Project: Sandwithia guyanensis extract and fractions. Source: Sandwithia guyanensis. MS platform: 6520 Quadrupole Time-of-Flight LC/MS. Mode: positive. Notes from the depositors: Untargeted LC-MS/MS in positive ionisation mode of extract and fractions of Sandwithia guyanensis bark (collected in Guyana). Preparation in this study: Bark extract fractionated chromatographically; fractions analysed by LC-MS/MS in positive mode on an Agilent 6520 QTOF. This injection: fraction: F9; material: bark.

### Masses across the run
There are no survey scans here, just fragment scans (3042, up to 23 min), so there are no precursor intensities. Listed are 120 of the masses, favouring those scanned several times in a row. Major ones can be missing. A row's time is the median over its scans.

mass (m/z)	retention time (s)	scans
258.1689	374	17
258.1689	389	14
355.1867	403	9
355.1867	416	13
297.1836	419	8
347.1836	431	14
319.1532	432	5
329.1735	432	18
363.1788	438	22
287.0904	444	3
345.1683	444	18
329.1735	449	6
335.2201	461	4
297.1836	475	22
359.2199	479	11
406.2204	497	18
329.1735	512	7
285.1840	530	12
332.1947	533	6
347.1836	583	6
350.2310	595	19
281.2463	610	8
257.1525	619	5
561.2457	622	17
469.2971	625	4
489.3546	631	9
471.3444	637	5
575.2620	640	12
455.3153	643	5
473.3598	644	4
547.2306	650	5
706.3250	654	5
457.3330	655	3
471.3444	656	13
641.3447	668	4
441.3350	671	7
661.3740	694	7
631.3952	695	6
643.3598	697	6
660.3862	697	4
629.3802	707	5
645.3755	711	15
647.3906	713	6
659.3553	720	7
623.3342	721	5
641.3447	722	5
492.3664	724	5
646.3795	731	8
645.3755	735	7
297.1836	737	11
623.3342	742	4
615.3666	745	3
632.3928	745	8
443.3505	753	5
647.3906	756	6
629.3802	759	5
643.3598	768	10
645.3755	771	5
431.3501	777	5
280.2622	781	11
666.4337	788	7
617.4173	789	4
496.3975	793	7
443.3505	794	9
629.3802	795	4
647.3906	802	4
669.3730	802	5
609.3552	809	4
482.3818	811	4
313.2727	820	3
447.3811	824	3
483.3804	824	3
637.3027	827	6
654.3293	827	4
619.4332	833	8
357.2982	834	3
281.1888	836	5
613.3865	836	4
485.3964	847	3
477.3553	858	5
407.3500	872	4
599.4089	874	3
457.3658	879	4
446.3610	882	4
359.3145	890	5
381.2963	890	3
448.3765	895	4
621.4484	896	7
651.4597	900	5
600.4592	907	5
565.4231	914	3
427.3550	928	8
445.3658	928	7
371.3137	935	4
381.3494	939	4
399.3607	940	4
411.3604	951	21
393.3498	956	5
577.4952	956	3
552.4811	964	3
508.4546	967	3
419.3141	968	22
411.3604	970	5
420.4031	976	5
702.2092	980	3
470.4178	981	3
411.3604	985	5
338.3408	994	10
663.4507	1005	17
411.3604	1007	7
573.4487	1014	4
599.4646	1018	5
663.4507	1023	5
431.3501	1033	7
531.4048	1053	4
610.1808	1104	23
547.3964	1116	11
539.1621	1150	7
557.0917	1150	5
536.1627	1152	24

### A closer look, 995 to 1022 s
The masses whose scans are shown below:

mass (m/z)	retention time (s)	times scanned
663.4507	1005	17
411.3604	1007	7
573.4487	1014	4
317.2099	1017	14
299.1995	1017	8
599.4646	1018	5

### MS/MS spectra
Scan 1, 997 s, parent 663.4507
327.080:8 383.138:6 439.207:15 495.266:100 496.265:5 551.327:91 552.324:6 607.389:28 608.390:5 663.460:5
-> [M+H]+, C42H63O4P, c1c(C(C)(C)C)ccc(OP(=O)(Oc2ccc(C(C)(C)C)cc2C(C)(C)C)Oc2ccc(C(C)(C)C)cc2C(C)(C)C)c1C(C)(C)C, Tris(2,4-di-tert-butylphenyl)phosphate [level 2].
Peak formulas, by exact mass:
663.460 C42H64O4P+ precursor
607.389 C38H56O4P+ loss of C4H8
551.327 C34H48O4P+ loss of C8H16
495.266 C30H40O4P+ loss of C12H24

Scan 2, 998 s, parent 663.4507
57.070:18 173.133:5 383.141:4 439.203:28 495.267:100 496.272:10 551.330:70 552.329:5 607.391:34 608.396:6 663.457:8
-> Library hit: Tris(2,4-di-tert-butylphenyl)phosphate; C42H63O4P; [M+H]+; CC(C)(C)c1ccc(OP(=O)(Oc2ccc(C(C)(C)C)cc2C(C)(C)C)Oc2ccc(C(C)(C)C)cc2C(C)(C)C)c(C(C)(C)C)c1.
Peak formulas, by exact mass:
663.457 C42H64O4P+ precursor
607.391 C38H56O4P+ loss of C4H8
551.330 C34H48O4P+ loss of C8H16
495.267 C30H40O4P+ loss of C12H24
439.203 C26H32O4P+
383.141 C22H24O4P+

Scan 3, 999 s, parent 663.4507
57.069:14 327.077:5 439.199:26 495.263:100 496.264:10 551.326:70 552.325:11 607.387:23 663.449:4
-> Putatively Tris(2,4-di-tert-butylphenyl)phosphate (C42H63O4P, [M+H]+): CC(C)(C)c1ccc(OP(=O)(Oc2ccc(C(C)(C)C)cc2C(C)(C)C)Oc2ccc(C(C)(C)C)cc2C(C)(C)C)c(C(C)(C)C)c1.
Peak formulas, by exact mass:
663.449 C42H64O4P+ precursor
551.326 C34H48O4P+ loss of C8H16

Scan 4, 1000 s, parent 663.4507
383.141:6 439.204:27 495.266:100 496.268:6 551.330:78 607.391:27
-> Level 2: Tris(2,4-di-tert-butylphenyl)phosphate | C42H63O4P | [M+H]+ | CC(C)(C)c1ccc(OP(=O)(Oc2ccc(C(C)(C)C)cc2C(C)(C)C)Oc2ccc(C(C)(C)C)cc2C(C)(C)C)c(C(C)(C)C)c1.
Peak formulas, by exact mass:
607.391 C38H56O4P+ loss of C4H8
551.330 C34H48O4P+ loss of C8H16
495.266 C30H40O4P+ loss of C12H24
439.204 C26H32O4P+
383.141 C22H24O4P+

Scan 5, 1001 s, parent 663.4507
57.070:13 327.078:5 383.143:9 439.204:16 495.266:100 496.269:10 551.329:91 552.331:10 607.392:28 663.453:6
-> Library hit: Tris(2,4-di-tert-butylphenyl)phosphate; C42H63O4P; [M+H]+; CC(C)(C)c1ccc(OP(=O)(Oc2ccc(C(C)(C)C)cc2C(C)(C)C)Oc2ccc(C(C)(C)C)cc2C(C)(C)C)c(C(C)(C)C)c1.
Peak formulas, by exact mass:
663.453 C42H64O4P+ precursor
607.392 C38H56O4P+ loss of C4H8
551.329 C34H48O4P+ loss of C8H16
495.266 C30H40O4P+ loss of C12H24
439.204 C26H32O4P+
383.143 C22H24O4P+

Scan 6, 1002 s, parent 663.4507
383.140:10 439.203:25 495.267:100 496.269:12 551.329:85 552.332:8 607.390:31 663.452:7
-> C42H63O4P, seen as [M+H]+. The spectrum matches Tris(2,4-di-tert-butylphenyl)phosphate, CC(C)(C)c1ccc(OP(=O)(Oc2ccc(C(C)(C)C)cc2C(C)(C)C)Oc2ccc(C(C)(C)C)cc2C(C)(C)C)c(C(C)(C)C)c1 (MSI level 2).
Peak formulas, by exact mass:
663.452 C42H64O4P+ precursor
607.390 C38H56O4P+ loss of C4H8
551.329 C34H48O4P+ loss of C8H16
495.267 C30H40O4P+ loss of C12H24
439.203 C26H32O4P+
383.140 C22H24O4P+

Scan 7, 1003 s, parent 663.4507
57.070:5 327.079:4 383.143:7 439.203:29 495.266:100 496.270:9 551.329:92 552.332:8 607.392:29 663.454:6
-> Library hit: Tris(2,4-di-tert-butylphenyl)phosphate; C42H63O4P; [M+H]+; CC(C)(C)c1ccc(OP(=O)(Oc2ccc(C(C)(C)C)cc2C(C)(C)C)Oc2ccc(C(C)(C)C)cc2C(C)(C)C)c(C(C)(C)C)c1.
Peak formulas, by exact mass:
663.454 C42H64O4P+ precursor
607.392 C38H56O4P+ loss of C4H8
551.329 C34H48O4P+ loss of C8H16
495.266 C30H40O4P+ loss of C12H24
439.203 C26H32O4P+
383.143 C22H24O4P+

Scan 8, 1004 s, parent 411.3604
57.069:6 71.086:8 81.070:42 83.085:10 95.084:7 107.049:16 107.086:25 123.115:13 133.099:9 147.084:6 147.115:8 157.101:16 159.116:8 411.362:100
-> Composition C29H47O+; not identified further.
Peak formulas, by exact mass:
411.362 C29H47O+ precursor
159.116 C12H15+
157.101 C12H13+
107.086 C8H11+
107.049 C7H7O+
83.085 C6H11+
81.070 C6H9+
71.086 C5H11+
57.069 C4H9+
Possible structures for C29H46O [M+H]+ (probability):
Stigmasta-3,5-dien-7-one, CCC(CCC(C)C1CCC2C3C(=O)C=C4C=CCCC4(C)C3CCC12C)C(C)C, p=0.32
CCC(CCC(C)C1CCC2C3=CC=C4CC(O)C=CC4(C)C3CCC21C)C(C)C, p=0.15
not listed, p=0.53

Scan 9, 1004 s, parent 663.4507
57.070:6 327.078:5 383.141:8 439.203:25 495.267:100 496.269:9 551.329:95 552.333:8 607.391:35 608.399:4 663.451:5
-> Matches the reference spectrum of Tris(2,4-di-tert-butylphenyl)phosphate. Formula C42H63O4P, ion [M+H]+, structure CC(C)(C)c1ccc(OP(=O)(Oc2ccc(C(C)(C)C)cc2C(C)(C)C)Oc2ccc(C(C)(C)C)cc2C(C)(C)C)c(C(C)(C)C)c1.
Peak formulas, by exact mass:
663.451 C42H64O4P+ precursor
607.391 C38H56O4P+ loss of C4H8
551.329 C34H48O4P+ loss of C8H16
495.267 C30H40O4P+ loss of C12H24
439.203 C26H32O4P+
383.141 C22H24O4P+

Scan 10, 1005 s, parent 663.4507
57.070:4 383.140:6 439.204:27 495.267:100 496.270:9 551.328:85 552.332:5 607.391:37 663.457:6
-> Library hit: Tris(2,4-di-tert-butylphenyl)phosphate; C42H63O4P; [M+H]+; CC(C)(C)c1ccc(OP(=O)(Oc2ccc(C(C)(C)C)cc2C(C)(C)C)Oc2ccc(C(C)(C)C)cc2C(C)(C)C)c(C(C)(C)C)c1.
Peak formulas, by exact mass:
663.457 C42H64O4P+ precursor
607.391 C38H56O4P+ loss of C4H8
551.328 C34H48O4P+ loss of C8H16
495.267 C30H40O4P+ loss of C12H24
439.204 C26H32O4P+
383.140 C22H24O4P+

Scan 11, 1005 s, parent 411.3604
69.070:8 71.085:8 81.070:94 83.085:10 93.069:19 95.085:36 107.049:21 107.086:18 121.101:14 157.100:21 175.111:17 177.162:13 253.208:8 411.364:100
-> Composition C29H47O+; not identified further.
Peak formulas, by exact mass:
411.364 C29H47O+ precursor
175.111 C12H15O+
121.101 C9H13+
107.086 C8H11+
107.049 C7H7O+
95.085 C7H11+
93.069 C7H9+
83.085 C6H11+
81.070 C6H9+
71.085 C5H11+
69.070 C5H9+

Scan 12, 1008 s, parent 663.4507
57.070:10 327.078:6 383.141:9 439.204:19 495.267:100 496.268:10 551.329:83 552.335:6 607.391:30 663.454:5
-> Neutral formula C42H63O4P ([M+H]+); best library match Tris(2,4-di-tert-butylphenyl)phosphate, SMILES c1cc(OP(=O)(Oc2ccc(C(C)(C)C)cc2C(C)(C)C)Oc2ccc(C(C)(C)C)cc2C(C)(C)C)c(C(C)(C)C)cc1C(C)(C)C.
Peak formulas, by exact mass:
663.454 C42H64O4P+ precursor
607.391 C38H56O4P+ loss of C4H8
551.329 C34H48O4P+ loss of C8H16
495.267 C30H40O4P+ loss of C12H24
439.204 C26H32O4P+
383.141 C22H24O4P+

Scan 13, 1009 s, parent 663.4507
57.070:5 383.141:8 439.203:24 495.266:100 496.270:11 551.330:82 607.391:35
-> [M+H]+ of Tris(2,4-di-tert-butylphenyl)phosphate (C42H63O4P); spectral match. CC(C)(C)c1ccc(OP(=O)(Oc2ccc(C(C)(C)C)cc2C(C)(C)C)Oc2ccc(C(C)(C)C)cc2C(C)(C)C)c(C(C)(C)C)c1.
Peak formulas, by exact mass:
607.391 C38H56O4P+ loss of C4H8
551.330 C34H48O4P+ loss of C8H16
495.266 C30H40O4P+ loss of C12H24
439.203 C26H32O4P+
383.141 C22H24O4P+

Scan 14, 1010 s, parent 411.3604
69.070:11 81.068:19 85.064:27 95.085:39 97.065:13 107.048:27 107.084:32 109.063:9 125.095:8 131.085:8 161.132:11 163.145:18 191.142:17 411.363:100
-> Composition C29H47O+; not identified further.
Peak formulas, by exact mass:
411.363 C29H47O+ precursor
191.142 C13H19O+
161.132 C12H17+
131.085 C10H11+
125.095 C8H13O+
107.048 C7H7O+
97.065 C6H9O+
95.085 C7H11+
85.064 C5H9O+
69.070 C5H9+

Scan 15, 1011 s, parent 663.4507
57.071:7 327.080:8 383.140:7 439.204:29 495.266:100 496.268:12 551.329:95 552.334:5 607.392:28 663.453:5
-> Putatively Tris(2,4-di-tert-butylphenyl)phosphate (C42H63O4P, [M+H]+): CC(C)(C)c1ccc(OP(=O)(Oc2ccc(C(C)(C)C)cc2C(C)(C)C)Oc2ccc(C(C)(C)C)cc2C(C)(C)C)c(C(C)(C)C)c1.
Peak formulas, by exact mass:
663.453 C42H64O4P+ precursor
607.392 C38H56O4P+ loss of C4H8
551.329 C34H48O4P+ loss of C8H16
495.266 C30H40O4P+ loss of C12H24
439.204 C26H32O4P+
383.140 C22H24O4P+

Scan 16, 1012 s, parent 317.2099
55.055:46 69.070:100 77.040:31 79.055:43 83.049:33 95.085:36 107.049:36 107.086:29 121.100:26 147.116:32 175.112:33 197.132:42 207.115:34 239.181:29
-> C20H29O3+; most likely C20H28O3 as [M+H]+. No structure assigned.
Peak formulas, by exact mass:
239.181 C18H23+ loss of C2H6O3
175.112 C12H15O+ loss of C8H14O2
107.086 C8H11+
107.049 C7H7O+
95.085 C7H11+
83.049 C5H7O+
79.055 C6H7+
69.070 C5H9+
55.055 C4H7+
Possible structures for C20H28O3 [M+H]+ (probability):
hydroxyretinoate, CC(C=CC1=C(C)C(O)CCC1(C)C)=CC=CC(C)=CC(=O)O, p=0.12
5,6-epoxyretinoate, CC(C=CC12OC1(C)CCCC2(C)C)=CC=CC(C)=CC(=O)O, p=0.05
not listed, p=0.83

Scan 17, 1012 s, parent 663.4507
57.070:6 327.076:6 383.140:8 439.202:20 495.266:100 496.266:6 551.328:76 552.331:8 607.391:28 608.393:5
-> Level 2: Tris(2,4-di-tert-butylphenyl)phosphate | C42H63O4P | [M+H]+ | CC(C)(C)c1ccc(OP(=O)(Oc2ccc(C(C)(C)C)cc2C(C)(C)C)Oc2ccc(C(C)(C)C)cc2C(C)(C)C)c(C(C)(C)C)c1.
Peak formulas, by exact mass:
607.391 C38H56O4P+ loss of C4H8
551.328 C34H48O4P+ loss of C8H16
495.266 C30H40O4P+ loss of C12H24
439.202 C26H32O4P+
383.140 C22H24O4P+

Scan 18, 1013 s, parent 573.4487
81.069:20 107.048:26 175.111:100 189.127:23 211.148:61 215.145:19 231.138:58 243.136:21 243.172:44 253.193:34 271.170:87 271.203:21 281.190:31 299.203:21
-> Composition C36H61O5+; not identified further.
Peak formulas, by exact mass:
281.190 C20H25O+
271.170 C18H23O2+
231.138 C15H19O2+
211.148 C16H19+
189.127 C13H17O+
175.111 C12H15O+
81.069 C6H9+

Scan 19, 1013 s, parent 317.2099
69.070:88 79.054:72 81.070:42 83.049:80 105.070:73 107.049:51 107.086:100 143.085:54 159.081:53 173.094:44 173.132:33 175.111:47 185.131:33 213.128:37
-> C20H29O3+; most likely C20H28O3 as [M+H]+. No structure assigned.
Peak formulas, by exact mass:
213.128 C15H17O+ loss of C5H12O2
175.111 C12H15O+ loss of C8H14O2
173.132 C13H17+ loss of C7H12O3
159.081 C11H11O+ loss of C9H18O2
143.085 C11H11+ loss of C9H18O3
107.086 C8H11+
107.049 C7H7O+
105.070 C8H9+
83.049 C5H7O+
81.070 C6H9+
79.054 C6H7+
69.070 C5H9+
Possible structures for C20H28O3 [M+H]+ (probability):
hydroxyretinoate, CC(C=CC1=C(C)C(O)CCC1(C)C)=CC=CC(C)=CC(=O)O, p=0.16
5,6-epoxyretinoate, CC(C=CC12OC1(C)CCCC2(C)C)=CC=CC(C)=CC(=O)O, p=0.07
Solidagenone, CC1=CC(=O)C2C(C)(C)CCCC2(C)C1(O)CCc1ccoc1, p=0.06
18-hydroxyretinoate, CC(C=CC1=C(CO)CCCC1(C)C)=CC=CC(C)=CC(=O)O, p=0.04
not listed, p=0.67

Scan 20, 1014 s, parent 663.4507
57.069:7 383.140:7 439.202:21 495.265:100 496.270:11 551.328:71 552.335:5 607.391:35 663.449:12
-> Tris(2,4-di-tert-butylphenyl)phosphate, C42H63O4P, [M+H]+, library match (level 2). SMILES c1(OP(=O)(Oc2ccc(C(C)(C)C)cc2C(C)(C)C)Oc2ccc(C(C)(C)C)cc2C(C)(C)C)ccc(C(C)(C)C)cc1C(C)(C)C.
Peak formulas, by exact mass:
663.449 C42H64O4P+ precursor
607.391 C38H56O4P+ loss of C4H8
551.328 C34H48O4P+ loss of C8H16
495.265 C30H40O4P+ loss of C12H24
439.202 C26H32O4P+
383.140 C22H24O4P+

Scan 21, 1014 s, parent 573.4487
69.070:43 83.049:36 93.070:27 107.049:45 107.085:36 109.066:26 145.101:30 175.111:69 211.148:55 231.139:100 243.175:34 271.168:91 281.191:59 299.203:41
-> Tentative composition C36H61O5+.
Peak formulas, by exact mass:
271.168 C18H23O2+
243.175 C17H23O+
231.139 C15H19O2+
211.148 C16H19+
175.111 C12H15O+
145.101 C11H13+
109.066 C7H9O+
107.085 C8H11+
107.049 C7H7O+
93.070 C7H9+
83.049 C5H7O+
69.070 C5H9+

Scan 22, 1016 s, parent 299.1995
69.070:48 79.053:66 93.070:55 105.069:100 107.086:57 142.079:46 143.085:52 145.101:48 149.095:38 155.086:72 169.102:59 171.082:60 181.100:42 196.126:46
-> Composition C20H27O2+; not identified further.
Peak formulas, by exact mass:
196.126 C15H16+•
169.102 C13H13+ loss of C7H14O2
155.086 C12H11+ loss of C8H16O2
145.101 C11H13+ loss of C9H14O2
143.085 C11H11+ loss of C9H16O2
107.086 C8H11+ loss of C12H16O2
105.069 C8H9+ loss of C12H18O2
93.070 C7H9+
69.070 C5H9+

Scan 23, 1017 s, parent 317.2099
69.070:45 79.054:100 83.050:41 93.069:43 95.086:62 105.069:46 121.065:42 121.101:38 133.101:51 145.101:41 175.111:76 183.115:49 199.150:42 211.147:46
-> C20H29O3+; most likely C20H28O3 as [M+H]+. No structure assigned.
Peak formulas, by exact mass:
175.111 C12H15O+ loss of C8H14O2
145.101 C11H13+ loss of C9H16O3
133.101 C10H13+ loss of C10H16O3
121.101 C9H13+ loss of C11H16O3
121.065 C8H9O+ loss of C12H20O2
105.069 C8H9+
95.086 C7H11+
93.069 C7H9+
83.050 C5H7O+
79.054 C6H7+
69.070 C5H9+
Possible structures for C20H28O3 [M+H]+ (probability):
hydroxyretinoate, CC(C=CC1=C(C)C(O)CCC1(C)C)=CC=CC(C)=CC(=O)O, p=0.39
C=CC1(C)CC2CCC3C(C)(C(=O)O)CCCC3(C)C2=CC1=O, p=0.05
CC1C(O)CC2(C)C(C=O)=CCCC2C1(C)CCc1ccoc1, p=0.05
Hardwickic acid, CC1CCC2(C)C(C(=O)O)=CCCC2C1(C)CCc1ccoc1, p=0.04
CC(C)c1ccc2c(c1)C(O)CC1C(C)(C(=O)O)CCCC21C, p=0.03
not listed, p=0.44

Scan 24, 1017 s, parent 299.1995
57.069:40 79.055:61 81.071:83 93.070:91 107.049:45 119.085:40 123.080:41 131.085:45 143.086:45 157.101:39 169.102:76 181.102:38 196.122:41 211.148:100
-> Composition C20H27O2+; not identified further.
Peak formulas, by exact mass:
211.148 C16H19+ loss of C4H8O2
181.102 C14H13+ loss of C6H14O2
169.102 C13H13+ loss of C7H14O2
157.101 C12H13+ loss of C8H14O2
143.086 C11H11+ loss of C9H16O2
131.085 C10H11+ loss of C10H16O2
123.080 C8H11O+ loss of C12H16O
119.085 C9H11+ loss of C11H16O2
107.049 C7H7O+ loss of C13H20O
93.070 C7H9+
81.071 C6H9+
79.055 C6H7+
57.069 C4H9+

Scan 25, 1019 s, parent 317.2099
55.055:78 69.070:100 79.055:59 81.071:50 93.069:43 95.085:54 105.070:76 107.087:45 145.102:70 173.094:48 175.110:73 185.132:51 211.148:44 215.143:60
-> Composition C20H29O3+; not identified further.
Peak formulas, by exact mass:
215.143 C15H19O+ loss of C5H10O2
211.148 C16H19+ loss of C4H10O3
185.132 C14H17+ loss of C6H12O3
145.102 C11H13+ loss of C9H16O3
105.070 C8H9+
95.085 C7H11+
93.069 C7H9+
81.071 C6H9+
79.055 C6H7+
69.070 C5H9+
55.055 C4H7+

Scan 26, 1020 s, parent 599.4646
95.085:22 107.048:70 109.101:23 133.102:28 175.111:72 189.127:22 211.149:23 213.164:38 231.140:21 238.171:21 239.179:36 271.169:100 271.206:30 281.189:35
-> Tentative composition C38H63O5+.
Peak formulas, by exact mass:
281.189 C20H25O+
271.206 C19H27O+
271.169 C18H23O2+
239.179 C18H23+
238.171 C18H22+•
213.164 C16H21+
211.149 C16H19+
189.127 C13H17O+
175.111 C12H15O+
133.102 C10H13+
109.101 C8H13+
107.048 C7H7O+
95.085 C7H11+

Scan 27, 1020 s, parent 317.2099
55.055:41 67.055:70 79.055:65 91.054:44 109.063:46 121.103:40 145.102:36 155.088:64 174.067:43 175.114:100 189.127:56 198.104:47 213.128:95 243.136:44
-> Composition C20H29O3+; not identified further.

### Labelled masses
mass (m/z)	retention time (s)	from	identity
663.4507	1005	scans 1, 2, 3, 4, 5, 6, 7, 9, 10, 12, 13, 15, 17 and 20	putatively Tris(2,4-di-tert-butylphenyl)phosphate, C42H63O4P [M+H]+, usually a lab contaminant
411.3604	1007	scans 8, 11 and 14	C29H47O+
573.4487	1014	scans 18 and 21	C36H61O5+
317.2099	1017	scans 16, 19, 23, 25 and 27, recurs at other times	probably C20H28O3 [M+H]+ (perhaps background, or a peak's tail)
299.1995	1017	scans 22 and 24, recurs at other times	C20H27O2+ (perhaps background, or a peak's tail)
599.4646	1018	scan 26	tentatively C38H63O5+